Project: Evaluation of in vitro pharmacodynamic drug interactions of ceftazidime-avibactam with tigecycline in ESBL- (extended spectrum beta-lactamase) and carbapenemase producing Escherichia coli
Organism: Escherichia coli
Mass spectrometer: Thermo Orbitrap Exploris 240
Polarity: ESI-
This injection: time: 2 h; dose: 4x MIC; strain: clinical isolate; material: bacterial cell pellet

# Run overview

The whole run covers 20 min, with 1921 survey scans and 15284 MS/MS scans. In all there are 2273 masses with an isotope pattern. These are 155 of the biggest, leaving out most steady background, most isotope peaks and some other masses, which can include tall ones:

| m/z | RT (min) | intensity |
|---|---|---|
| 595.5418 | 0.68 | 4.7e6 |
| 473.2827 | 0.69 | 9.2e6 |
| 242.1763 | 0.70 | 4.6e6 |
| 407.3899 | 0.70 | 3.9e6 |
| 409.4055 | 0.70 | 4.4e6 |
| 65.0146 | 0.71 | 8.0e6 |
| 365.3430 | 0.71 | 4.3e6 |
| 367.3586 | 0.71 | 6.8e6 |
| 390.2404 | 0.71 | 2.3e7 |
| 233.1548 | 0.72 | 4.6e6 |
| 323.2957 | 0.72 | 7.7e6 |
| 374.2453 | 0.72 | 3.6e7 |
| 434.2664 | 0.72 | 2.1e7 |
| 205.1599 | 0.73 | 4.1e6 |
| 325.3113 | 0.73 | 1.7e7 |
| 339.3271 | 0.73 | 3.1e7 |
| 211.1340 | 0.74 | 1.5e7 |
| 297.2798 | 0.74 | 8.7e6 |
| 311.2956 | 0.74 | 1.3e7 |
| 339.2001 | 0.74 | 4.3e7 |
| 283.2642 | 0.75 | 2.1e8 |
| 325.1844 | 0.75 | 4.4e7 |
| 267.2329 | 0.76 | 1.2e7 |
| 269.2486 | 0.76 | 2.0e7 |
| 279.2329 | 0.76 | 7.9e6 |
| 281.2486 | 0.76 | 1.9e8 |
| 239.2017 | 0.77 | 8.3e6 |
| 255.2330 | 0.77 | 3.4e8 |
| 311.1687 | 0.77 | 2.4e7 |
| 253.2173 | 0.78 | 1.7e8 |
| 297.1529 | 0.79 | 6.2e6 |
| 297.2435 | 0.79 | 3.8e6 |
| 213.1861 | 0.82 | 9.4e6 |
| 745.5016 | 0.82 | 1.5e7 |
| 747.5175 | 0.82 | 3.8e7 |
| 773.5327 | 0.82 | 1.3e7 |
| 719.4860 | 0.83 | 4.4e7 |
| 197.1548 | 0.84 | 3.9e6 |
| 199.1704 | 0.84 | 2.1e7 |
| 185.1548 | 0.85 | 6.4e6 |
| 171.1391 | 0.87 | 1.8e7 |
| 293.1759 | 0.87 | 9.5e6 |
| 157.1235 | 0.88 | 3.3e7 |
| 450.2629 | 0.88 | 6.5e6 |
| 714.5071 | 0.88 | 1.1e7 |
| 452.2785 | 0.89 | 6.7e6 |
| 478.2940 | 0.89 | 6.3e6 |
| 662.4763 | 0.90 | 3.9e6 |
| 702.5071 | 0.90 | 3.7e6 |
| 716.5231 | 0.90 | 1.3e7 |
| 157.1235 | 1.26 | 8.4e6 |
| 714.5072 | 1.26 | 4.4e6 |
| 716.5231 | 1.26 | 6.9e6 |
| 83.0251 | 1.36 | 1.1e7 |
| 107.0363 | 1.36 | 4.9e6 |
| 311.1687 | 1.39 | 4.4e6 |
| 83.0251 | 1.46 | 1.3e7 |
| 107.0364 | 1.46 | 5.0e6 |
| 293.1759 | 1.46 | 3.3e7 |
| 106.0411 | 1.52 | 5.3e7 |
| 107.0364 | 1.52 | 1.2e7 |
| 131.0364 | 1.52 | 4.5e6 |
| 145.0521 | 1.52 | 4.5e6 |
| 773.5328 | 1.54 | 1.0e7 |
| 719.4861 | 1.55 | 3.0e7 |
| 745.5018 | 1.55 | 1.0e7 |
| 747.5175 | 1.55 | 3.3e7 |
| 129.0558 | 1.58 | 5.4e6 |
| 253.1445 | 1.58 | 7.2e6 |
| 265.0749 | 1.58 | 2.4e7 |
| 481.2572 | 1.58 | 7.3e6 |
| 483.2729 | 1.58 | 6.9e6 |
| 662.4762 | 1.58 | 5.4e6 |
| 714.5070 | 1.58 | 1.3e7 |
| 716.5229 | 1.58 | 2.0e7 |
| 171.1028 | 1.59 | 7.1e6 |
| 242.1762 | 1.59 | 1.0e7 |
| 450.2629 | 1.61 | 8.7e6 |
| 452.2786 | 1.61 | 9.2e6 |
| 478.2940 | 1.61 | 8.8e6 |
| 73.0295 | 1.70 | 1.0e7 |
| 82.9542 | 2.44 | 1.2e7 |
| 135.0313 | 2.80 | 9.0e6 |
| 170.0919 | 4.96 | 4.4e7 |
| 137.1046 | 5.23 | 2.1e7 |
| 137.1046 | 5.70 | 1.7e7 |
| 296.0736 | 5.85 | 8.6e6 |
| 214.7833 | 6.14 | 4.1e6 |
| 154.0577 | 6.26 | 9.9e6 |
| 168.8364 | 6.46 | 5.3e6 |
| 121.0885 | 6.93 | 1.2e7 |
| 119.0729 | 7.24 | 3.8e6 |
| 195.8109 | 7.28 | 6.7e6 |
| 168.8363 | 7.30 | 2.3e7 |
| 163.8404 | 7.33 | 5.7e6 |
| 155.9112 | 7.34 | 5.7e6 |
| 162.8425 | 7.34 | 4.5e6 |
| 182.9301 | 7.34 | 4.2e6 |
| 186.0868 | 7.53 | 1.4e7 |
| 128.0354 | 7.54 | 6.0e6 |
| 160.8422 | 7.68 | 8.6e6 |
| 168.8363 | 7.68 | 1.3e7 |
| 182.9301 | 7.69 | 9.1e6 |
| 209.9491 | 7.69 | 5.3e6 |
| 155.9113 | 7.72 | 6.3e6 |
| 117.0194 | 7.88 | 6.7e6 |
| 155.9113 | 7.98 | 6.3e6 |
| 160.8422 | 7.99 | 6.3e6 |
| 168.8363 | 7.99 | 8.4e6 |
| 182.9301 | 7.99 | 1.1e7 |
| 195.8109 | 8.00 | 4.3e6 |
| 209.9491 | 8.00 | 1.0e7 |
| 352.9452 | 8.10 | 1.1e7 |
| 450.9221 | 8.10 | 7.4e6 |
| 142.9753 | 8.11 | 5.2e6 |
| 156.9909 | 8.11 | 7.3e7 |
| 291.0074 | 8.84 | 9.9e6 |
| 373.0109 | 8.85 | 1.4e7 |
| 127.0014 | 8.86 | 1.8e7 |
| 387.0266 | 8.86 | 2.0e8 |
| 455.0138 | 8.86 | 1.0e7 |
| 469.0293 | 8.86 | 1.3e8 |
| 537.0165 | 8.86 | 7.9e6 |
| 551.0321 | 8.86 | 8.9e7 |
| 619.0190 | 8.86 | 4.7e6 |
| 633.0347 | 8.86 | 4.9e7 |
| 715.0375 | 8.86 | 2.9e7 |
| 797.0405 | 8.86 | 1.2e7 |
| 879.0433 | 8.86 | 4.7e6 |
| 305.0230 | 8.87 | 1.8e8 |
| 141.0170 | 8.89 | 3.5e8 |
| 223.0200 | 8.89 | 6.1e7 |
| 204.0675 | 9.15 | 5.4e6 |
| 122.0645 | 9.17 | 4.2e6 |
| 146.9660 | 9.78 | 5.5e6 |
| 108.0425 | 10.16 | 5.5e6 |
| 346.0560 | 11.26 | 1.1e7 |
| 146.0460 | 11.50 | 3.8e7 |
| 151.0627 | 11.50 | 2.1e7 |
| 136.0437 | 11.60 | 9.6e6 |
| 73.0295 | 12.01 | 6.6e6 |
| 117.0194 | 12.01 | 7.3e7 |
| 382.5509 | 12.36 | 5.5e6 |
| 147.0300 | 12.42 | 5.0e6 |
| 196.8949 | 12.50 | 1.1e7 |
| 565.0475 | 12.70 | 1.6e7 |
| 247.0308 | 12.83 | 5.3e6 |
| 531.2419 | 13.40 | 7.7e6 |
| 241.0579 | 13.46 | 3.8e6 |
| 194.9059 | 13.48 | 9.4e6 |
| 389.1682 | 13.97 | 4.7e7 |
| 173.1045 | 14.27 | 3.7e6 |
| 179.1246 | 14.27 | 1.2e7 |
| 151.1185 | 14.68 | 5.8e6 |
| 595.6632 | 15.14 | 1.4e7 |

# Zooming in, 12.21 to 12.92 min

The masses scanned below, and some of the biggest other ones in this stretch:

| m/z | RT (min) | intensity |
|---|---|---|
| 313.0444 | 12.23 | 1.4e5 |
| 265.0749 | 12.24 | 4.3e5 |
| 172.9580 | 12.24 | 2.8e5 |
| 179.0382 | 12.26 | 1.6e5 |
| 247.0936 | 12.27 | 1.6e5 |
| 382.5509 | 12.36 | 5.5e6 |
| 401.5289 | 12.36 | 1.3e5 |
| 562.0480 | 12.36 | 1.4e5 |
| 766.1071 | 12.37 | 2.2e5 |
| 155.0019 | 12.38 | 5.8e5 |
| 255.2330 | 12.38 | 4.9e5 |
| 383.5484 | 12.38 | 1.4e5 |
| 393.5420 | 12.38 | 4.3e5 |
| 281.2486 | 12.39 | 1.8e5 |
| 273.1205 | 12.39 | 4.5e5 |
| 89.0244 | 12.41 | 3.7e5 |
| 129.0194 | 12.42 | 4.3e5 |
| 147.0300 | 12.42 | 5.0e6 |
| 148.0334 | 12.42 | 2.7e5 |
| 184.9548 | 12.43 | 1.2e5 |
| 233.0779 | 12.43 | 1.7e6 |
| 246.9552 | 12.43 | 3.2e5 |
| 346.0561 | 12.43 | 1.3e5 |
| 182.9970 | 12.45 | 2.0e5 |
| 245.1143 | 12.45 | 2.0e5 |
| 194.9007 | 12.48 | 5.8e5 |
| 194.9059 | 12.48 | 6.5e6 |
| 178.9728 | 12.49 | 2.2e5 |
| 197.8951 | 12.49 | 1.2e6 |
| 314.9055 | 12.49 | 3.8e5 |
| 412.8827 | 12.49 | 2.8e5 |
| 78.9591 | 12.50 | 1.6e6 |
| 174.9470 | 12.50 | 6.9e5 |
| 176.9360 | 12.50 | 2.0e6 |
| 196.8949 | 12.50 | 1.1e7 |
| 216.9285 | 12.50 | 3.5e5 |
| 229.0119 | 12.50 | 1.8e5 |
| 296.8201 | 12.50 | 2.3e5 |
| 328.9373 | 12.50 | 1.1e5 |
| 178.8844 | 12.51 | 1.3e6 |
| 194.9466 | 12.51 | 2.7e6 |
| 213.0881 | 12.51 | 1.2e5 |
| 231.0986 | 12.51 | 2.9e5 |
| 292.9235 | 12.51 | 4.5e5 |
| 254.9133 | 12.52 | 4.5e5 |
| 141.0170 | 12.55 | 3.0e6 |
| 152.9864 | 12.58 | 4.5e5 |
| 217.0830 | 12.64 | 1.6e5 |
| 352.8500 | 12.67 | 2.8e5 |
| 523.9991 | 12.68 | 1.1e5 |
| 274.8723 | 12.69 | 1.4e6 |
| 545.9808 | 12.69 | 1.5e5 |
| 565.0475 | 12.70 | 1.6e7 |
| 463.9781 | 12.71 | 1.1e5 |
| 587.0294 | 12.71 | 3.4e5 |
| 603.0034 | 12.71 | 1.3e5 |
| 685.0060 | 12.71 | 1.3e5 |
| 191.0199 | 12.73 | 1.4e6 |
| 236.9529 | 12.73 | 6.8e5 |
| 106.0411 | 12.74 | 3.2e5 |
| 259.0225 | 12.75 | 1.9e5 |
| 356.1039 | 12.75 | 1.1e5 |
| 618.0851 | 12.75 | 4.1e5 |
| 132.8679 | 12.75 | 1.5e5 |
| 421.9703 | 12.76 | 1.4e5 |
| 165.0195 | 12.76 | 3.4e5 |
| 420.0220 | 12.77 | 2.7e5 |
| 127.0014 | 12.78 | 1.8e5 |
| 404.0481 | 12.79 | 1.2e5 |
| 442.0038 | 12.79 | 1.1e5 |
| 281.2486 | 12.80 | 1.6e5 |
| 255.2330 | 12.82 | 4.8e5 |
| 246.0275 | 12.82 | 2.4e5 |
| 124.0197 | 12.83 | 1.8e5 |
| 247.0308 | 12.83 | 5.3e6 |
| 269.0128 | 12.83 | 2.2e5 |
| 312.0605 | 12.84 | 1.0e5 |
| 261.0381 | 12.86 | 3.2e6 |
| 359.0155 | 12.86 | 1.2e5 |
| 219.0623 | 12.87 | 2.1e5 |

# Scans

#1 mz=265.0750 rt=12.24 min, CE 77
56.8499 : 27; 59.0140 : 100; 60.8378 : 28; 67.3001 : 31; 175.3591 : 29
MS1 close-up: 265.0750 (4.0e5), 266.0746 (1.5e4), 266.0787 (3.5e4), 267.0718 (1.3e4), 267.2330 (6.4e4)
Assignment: Best ion formula, uncertain: C10H17O6S-. This scan alone may not settle the call. Much of the strong signal is not assigned to this ion.

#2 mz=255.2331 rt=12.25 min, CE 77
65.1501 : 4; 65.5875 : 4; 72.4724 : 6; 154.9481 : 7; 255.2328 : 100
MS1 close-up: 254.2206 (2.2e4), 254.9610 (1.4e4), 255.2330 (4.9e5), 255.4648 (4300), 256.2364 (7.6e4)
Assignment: The ion is C16H31O2-. This scan alone may not settle the call.

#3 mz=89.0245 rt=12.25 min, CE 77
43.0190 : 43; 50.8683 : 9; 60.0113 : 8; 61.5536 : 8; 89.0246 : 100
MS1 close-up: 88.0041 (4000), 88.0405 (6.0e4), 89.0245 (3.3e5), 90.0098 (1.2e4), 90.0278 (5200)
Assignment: The ion is C3H5O3-. This scan alone may not settle the call.
Fragment ions:
m/z 89.0246 C3H5O3- precursor
m/z 43.0190 C2H3O-

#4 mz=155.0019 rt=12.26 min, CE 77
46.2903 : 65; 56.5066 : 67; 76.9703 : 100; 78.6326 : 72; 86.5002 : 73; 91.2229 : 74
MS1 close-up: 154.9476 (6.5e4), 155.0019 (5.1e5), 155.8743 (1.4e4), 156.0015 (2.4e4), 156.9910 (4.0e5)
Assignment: Best ion formula, uncertain: C3H7O5S-. This scan alone may not settle the call.

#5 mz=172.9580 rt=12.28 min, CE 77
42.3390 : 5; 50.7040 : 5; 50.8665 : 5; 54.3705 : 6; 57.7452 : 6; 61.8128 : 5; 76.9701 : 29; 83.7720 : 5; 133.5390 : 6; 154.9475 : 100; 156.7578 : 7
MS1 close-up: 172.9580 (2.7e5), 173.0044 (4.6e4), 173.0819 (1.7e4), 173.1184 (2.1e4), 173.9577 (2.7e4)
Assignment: Best ion formula, uncertain: C2H5O5S2-. This scan alone may not settle the call.
Fragment ions:
m/z 154.9475 C2H3O4S2-
m/z 76.9701 CHO2S-

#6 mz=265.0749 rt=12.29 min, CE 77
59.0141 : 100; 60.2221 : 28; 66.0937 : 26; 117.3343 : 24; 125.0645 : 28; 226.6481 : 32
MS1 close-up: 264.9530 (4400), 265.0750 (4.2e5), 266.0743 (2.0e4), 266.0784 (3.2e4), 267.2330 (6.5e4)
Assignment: Best ion formula, uncertain: C10H17O6S-. This scan alone may not settle the call. Much of the strong signal is not assigned to this ion.

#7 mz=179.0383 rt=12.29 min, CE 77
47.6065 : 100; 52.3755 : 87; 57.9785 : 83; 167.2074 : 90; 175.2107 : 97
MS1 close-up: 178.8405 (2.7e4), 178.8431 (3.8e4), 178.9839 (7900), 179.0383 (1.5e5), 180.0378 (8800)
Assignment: Reads as inorganic or metal-containing ion. This scan alone may not settle the call.

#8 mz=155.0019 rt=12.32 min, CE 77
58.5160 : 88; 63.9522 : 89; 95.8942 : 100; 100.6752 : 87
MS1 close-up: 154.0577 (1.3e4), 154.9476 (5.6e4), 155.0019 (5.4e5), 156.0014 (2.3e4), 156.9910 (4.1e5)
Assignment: Best ion formula, uncertain: C3H7O5S-. This scan alone may not settle the call. Much of the strong signal is not assigned to this ion.

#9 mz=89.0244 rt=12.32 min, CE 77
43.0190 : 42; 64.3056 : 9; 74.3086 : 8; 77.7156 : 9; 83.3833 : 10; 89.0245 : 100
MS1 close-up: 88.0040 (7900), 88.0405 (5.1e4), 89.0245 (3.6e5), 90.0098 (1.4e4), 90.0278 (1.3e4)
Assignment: The ion is C3H5O3-. This scan alone may not settle the call.
Fragment ions:
m/z 89.0245 C3H5O3- precursor
m/z 43.0190 C2H3O-

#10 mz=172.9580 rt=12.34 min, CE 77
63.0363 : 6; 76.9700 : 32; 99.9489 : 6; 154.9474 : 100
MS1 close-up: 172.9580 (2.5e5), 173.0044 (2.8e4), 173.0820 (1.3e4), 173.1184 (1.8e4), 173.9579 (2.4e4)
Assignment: Reads as inorganic or metal-containing ion.

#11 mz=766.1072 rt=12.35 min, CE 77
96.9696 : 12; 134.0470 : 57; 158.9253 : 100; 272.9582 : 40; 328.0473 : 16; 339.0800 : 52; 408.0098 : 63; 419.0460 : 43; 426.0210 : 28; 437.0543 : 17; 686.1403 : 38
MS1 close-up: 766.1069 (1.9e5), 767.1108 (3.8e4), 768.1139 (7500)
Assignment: Likely Coenzyme a, CC(C)(COP(=O)(O)OP(=O)(O)OCC1OC(n2cnc3c(N)ncnc32)C(O)C1OP(=O)(O)O)C(O)C(=O)NCCC(=O)NCCS (C21H36N7O16P3S, [M-H]-). Likely class: Purine nucleotides.
Ranked candidates for C21H36N7O16P3S [M-H]-:
Coenzyme a, CC(C)(COP(=O)(O)OP(=O)(O)OCC1OC(n2cnc3c(N)ncnc32)C(O)C1OP(=O)(O)O)C(O)C(=O)NCCC(=O)NCCS (0.75)
other (0.25)
Fragment ions:
m/z 686.1403 C21H34N7O13P2S-
m/z 134.0470 C5H4N5- deprotonated adenine
m/z 96.9696 H2O4P- dihydrogen phosphate

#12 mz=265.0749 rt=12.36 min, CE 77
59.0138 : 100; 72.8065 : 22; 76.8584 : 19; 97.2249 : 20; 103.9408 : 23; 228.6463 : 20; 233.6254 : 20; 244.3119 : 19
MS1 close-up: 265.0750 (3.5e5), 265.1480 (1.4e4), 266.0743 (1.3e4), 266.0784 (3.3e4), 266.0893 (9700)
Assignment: Best ion formula, uncertain: C10H17O6S-. This scan alone may not settle the call. Much of the strong signal is not assigned to this ion.

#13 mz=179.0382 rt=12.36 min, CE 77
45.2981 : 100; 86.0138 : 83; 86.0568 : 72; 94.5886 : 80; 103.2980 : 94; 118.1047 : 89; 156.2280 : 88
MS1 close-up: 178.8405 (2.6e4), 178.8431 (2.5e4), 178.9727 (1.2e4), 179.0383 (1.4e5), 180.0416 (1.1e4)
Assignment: Reads as inorganic or metal-containing ion. This scan alone may not settle the call.

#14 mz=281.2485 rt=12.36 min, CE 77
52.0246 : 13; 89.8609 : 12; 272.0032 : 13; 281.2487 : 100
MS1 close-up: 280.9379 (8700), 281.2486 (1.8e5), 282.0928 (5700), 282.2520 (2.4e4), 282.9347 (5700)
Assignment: The ion is C18H33O2-.

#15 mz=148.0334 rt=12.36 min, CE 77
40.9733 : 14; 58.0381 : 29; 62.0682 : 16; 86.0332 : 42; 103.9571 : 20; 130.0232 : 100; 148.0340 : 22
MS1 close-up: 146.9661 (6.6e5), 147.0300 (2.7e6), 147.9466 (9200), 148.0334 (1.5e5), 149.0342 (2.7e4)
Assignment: The ion is C5H7O5-. The selected precursor is its M+1 isotope peak.

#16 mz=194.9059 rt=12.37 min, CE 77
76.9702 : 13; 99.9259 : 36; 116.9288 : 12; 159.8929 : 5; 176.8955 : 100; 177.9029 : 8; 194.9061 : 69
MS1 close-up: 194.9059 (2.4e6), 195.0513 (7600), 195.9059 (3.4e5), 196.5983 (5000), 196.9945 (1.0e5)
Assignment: Reads as inorganic or metal-containing ion.

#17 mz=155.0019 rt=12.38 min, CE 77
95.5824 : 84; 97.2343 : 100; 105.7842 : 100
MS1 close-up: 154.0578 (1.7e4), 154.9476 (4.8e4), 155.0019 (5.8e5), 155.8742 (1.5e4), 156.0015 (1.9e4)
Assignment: Best ion formula, uncertain: C3H7O5S-. This scan alone may not settle the call. Much of the strong signal is not assigned to this ion.

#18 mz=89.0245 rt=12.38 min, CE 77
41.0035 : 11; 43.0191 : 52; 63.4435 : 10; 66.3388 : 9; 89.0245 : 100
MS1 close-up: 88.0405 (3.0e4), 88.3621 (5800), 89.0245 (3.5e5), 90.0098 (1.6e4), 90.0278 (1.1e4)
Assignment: The ion is C3H5O3-.
Fragment ions:
m/z 89.0245 C3H5O3- precursor
m/z 43.0191 C2H3O-
m/z 41.0035 C2HO-

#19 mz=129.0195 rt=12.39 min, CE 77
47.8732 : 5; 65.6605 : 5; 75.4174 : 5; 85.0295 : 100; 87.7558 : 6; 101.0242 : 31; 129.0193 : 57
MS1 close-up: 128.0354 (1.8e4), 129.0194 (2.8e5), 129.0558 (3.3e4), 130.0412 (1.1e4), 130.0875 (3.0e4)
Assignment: C5H5O4-; most likely C5H6O4 as [M-H]-. No structure assigned.
Ranked candidates for C5H6O4 [M-H]-:
2,5-dioxopentanoic acid, O=CCCC(=O)C(=O)O (0.10)
Acetylpyruvic acid, CC(=O)CC(=O)C(=O)O (0.04)
other (0.86)
Fragment ions:
m/z 129.0193 C5H5O4- precursor
m/z 101.0242 C4H5O3-
m/z 85.0295 C4H5O2-

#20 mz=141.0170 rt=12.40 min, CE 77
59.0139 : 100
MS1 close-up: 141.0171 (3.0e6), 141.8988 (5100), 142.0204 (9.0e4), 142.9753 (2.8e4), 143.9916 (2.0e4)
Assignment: Best ion formula, uncertain: C4H6NaO4-. This ion alone may not settle the call.
Fragment ions:
m/z 59.0139 C2H3O2-

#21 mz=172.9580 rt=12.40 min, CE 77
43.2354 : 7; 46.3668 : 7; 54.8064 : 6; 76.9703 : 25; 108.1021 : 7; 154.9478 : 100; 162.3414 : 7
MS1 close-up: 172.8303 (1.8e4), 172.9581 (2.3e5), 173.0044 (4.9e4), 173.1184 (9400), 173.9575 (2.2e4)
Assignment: Best ion formula, uncertain: C2H5O5S2-. This scan alone may not settle the call.
Fragment ions:
m/z 154.9478 C2H3O4S2-
m/z 76.9703 CHO2S-

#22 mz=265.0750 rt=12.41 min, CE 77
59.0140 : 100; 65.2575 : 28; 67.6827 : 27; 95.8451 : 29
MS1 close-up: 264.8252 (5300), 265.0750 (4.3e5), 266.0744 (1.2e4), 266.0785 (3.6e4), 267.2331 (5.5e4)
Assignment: Best ion formula, uncertain: C10H17O6S-. This scan alone may not settle the call.
Fragment ions:
m/z 59.0140 C2H3O2-

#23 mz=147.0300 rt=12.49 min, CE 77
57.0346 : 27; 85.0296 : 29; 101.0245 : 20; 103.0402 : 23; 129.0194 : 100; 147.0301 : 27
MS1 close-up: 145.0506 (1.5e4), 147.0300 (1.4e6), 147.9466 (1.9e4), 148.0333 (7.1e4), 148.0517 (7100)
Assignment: Neutral formula C5H8O5 ([M-H]-); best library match 2-Hydroxyglutaric acid, SMILES O=C(O)CCC(O)C(=O)O. The spectrum does not separate it from 3-Hydroxyglutaric acid (O=C(O)CC(O)CC(=O)O). Belongs to Organic acids and derivatives > Hydroxy acids and derivatives.
Fragment ions:
m/z 147.0301 C5H7O5- precursor
m/z 129.0194 C5H5O4-
m/z 103.0402 C4H7O3-
m/z 101.0245 C4H5O3-
m/z 85.0296 C4H5O2-
m/z 57.0346 C3H5O-

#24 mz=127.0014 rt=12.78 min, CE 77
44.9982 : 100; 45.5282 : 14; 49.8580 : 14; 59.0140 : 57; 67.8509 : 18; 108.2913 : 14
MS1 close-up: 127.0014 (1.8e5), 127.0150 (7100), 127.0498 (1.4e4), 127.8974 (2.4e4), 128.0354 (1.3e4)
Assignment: Reads as salt cluster ion (C3H4O4Na-).

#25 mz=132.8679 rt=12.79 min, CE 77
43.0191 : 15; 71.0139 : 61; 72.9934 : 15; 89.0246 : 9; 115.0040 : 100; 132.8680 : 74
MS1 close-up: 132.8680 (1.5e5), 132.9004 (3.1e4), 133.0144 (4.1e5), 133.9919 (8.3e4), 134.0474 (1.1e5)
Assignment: Unknown. The spectrum may be mixed.

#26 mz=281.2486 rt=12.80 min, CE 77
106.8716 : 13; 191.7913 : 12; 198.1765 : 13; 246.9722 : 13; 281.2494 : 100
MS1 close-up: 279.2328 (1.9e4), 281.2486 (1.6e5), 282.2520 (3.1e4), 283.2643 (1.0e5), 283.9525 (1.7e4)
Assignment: The ion is C18H33O2-.

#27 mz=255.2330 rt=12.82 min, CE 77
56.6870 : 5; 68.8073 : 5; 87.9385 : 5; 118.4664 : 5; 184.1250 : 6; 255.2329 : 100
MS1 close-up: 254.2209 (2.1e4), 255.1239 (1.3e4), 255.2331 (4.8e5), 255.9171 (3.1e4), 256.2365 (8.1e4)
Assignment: Best ion formula, uncertain: C16H31O2-. This scan alone may not settle the call.

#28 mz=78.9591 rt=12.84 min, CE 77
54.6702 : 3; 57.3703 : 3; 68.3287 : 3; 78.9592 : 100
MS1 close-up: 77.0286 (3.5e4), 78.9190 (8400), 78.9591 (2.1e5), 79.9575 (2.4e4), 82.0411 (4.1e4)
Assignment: Best ion formula, uncertain: CClO2-. This scan alone may not settle the call.

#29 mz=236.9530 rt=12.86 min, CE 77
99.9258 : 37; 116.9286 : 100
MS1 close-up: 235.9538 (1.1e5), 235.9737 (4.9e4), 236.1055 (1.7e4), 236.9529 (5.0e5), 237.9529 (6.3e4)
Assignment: Reads as iron adduct ion (FeC5H9O5S-).

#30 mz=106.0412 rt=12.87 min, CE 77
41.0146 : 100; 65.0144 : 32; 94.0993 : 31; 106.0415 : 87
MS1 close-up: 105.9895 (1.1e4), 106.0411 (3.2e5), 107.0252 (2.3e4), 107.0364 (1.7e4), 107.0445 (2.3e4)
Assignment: C5H4N3-; most likely C5H5N3 as [M-H]-. No structure assigned.
Fragment ions:
m/z 106.0415 C5H4N3- precursor
m/z 65.0144 C3HN2-

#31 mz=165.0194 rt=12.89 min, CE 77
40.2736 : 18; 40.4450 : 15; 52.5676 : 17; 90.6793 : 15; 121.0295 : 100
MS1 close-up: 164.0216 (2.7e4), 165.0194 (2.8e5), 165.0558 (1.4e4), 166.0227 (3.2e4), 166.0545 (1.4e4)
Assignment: C8H5O4-; most likely C8H6O4 as [M-H]-. No structure assigned. This scan alone may not settle the call.
Fragment ions:
m/z 121.0295 C7H5O2-

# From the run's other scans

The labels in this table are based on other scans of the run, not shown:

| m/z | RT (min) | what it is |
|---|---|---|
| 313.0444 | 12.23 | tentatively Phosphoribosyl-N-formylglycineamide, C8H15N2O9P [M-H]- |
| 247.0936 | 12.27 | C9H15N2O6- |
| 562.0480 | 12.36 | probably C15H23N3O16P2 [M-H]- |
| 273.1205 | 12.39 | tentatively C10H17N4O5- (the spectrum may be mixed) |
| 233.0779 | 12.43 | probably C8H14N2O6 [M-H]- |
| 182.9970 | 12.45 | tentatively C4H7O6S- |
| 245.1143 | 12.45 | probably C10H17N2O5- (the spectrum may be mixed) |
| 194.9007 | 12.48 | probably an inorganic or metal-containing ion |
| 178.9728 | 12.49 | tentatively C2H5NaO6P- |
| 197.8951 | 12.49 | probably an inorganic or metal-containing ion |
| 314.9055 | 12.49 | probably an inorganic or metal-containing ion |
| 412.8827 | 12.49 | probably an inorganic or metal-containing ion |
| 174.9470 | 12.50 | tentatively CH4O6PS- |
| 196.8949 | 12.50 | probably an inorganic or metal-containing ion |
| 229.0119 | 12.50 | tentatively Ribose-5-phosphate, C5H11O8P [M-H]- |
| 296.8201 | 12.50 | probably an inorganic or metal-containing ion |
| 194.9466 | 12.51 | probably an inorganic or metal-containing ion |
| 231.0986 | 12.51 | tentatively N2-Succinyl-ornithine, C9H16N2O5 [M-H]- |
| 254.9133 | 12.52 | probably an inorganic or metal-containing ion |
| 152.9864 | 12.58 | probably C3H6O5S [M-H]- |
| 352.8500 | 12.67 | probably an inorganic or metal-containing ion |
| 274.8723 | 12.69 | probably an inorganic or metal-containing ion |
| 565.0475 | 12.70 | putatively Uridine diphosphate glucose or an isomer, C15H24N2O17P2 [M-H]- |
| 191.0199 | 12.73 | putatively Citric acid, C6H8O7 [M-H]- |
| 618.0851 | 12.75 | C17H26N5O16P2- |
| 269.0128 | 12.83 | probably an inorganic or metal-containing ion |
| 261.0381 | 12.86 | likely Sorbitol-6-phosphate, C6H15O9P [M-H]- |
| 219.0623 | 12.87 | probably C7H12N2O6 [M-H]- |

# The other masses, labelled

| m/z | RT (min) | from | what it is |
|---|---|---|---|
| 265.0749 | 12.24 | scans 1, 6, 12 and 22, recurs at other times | tentatively C10H17O6S- (the spectrum may be mixed) (perhaps background, or a peak's tail) |
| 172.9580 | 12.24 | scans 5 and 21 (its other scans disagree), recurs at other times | tentatively C2H5O5S2- (perhaps background, or a peak's tail) |
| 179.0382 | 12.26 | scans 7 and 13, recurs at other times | probably an inorganic or metal-containing ion (perhaps background, or a peak's tail) |
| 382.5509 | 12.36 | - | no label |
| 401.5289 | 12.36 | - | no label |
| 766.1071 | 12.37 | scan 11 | likely Coenzyme a, C21H36N7O16P3S [M-H]- |
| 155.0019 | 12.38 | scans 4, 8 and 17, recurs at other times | tentatively C3H7O5S- (perhaps background, or a peak's tail) |
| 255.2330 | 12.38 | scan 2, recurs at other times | probably C16H31O2- (perhaps background, or a peak's tail) |
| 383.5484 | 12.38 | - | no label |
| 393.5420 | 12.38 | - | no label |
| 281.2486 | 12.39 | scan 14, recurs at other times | probably C18H33O2- (perhaps background, or a peak's tail) |
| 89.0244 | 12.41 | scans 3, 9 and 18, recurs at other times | probably C3H5O3- (perhaps background, or a peak's tail) |
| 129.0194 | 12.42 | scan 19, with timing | probably [M-H-H2O]- of the molecule that gives 147.0300 (putatively 2-Hydroxyglutaric acid or an isomer) |
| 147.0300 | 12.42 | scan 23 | putatively 2-Hydroxyglutaric acid or an isomer, C5H8O5 [M-H]- |
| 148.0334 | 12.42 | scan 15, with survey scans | probably an isotope peak of 147.0300 |
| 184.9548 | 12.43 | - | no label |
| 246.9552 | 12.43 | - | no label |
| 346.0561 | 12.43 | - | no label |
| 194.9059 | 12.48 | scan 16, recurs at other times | probably an inorganic or metal-containing ion (perhaps background, or a peak's tail) |
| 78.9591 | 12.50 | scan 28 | tentatively CClO2- |
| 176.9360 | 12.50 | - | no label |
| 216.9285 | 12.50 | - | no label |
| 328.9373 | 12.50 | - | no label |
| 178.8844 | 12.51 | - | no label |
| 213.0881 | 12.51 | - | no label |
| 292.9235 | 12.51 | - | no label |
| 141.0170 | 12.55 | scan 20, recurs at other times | tentatively C4H6NaO4- (perhaps background, or a peak's tail) |
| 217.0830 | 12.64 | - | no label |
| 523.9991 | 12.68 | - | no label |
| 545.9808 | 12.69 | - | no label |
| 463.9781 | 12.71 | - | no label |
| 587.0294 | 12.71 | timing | probably [M+Na-2H]- of the molecule that gives 565.0475 (putatively Uridine diphosphate glucose or an isomer) |
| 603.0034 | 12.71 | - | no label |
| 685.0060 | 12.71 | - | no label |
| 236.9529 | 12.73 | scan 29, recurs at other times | probably an iron adduct ion (perhaps background, or a peak's tail) |
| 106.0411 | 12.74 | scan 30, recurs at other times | probably C5H5N3 [M-H]- (perhaps background, or a peak's tail) |
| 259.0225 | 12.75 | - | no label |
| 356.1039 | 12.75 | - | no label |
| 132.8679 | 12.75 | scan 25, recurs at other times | no label (perhaps background, or a peak's tail) |
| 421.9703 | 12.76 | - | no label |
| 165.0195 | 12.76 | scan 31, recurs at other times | probably C8H6O4 [M-H]- (perhaps background, or a peak's tail) |
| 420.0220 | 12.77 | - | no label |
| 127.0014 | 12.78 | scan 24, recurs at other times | probably a salt cluster ion (perhaps background, or a peak's tail) |
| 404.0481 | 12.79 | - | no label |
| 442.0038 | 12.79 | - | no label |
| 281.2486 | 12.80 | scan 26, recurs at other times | probably C18H33O2- (perhaps background, or a peak's tail) |
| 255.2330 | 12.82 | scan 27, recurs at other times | tentatively C16H31O2- (perhaps background, or a peak's tail) |
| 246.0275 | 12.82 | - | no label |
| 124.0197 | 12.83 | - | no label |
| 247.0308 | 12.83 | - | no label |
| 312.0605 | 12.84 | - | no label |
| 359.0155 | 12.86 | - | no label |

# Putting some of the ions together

- At 12.42 min, 2 masses probably come from one molecule, putatively 2-Hydroxyglutaric acid or an isomer (C5H8O5): 147.0300 [M-H]- and 129.0194 [M-H-H2O]-.
- At 12.70 min, 2 masses probably come from one molecule, putatively Uridine diphosphate glucose or an isomer (C15H24N2O17P2): 565.0475 [M-H]- and 587.0294 [M+Na-2H]-.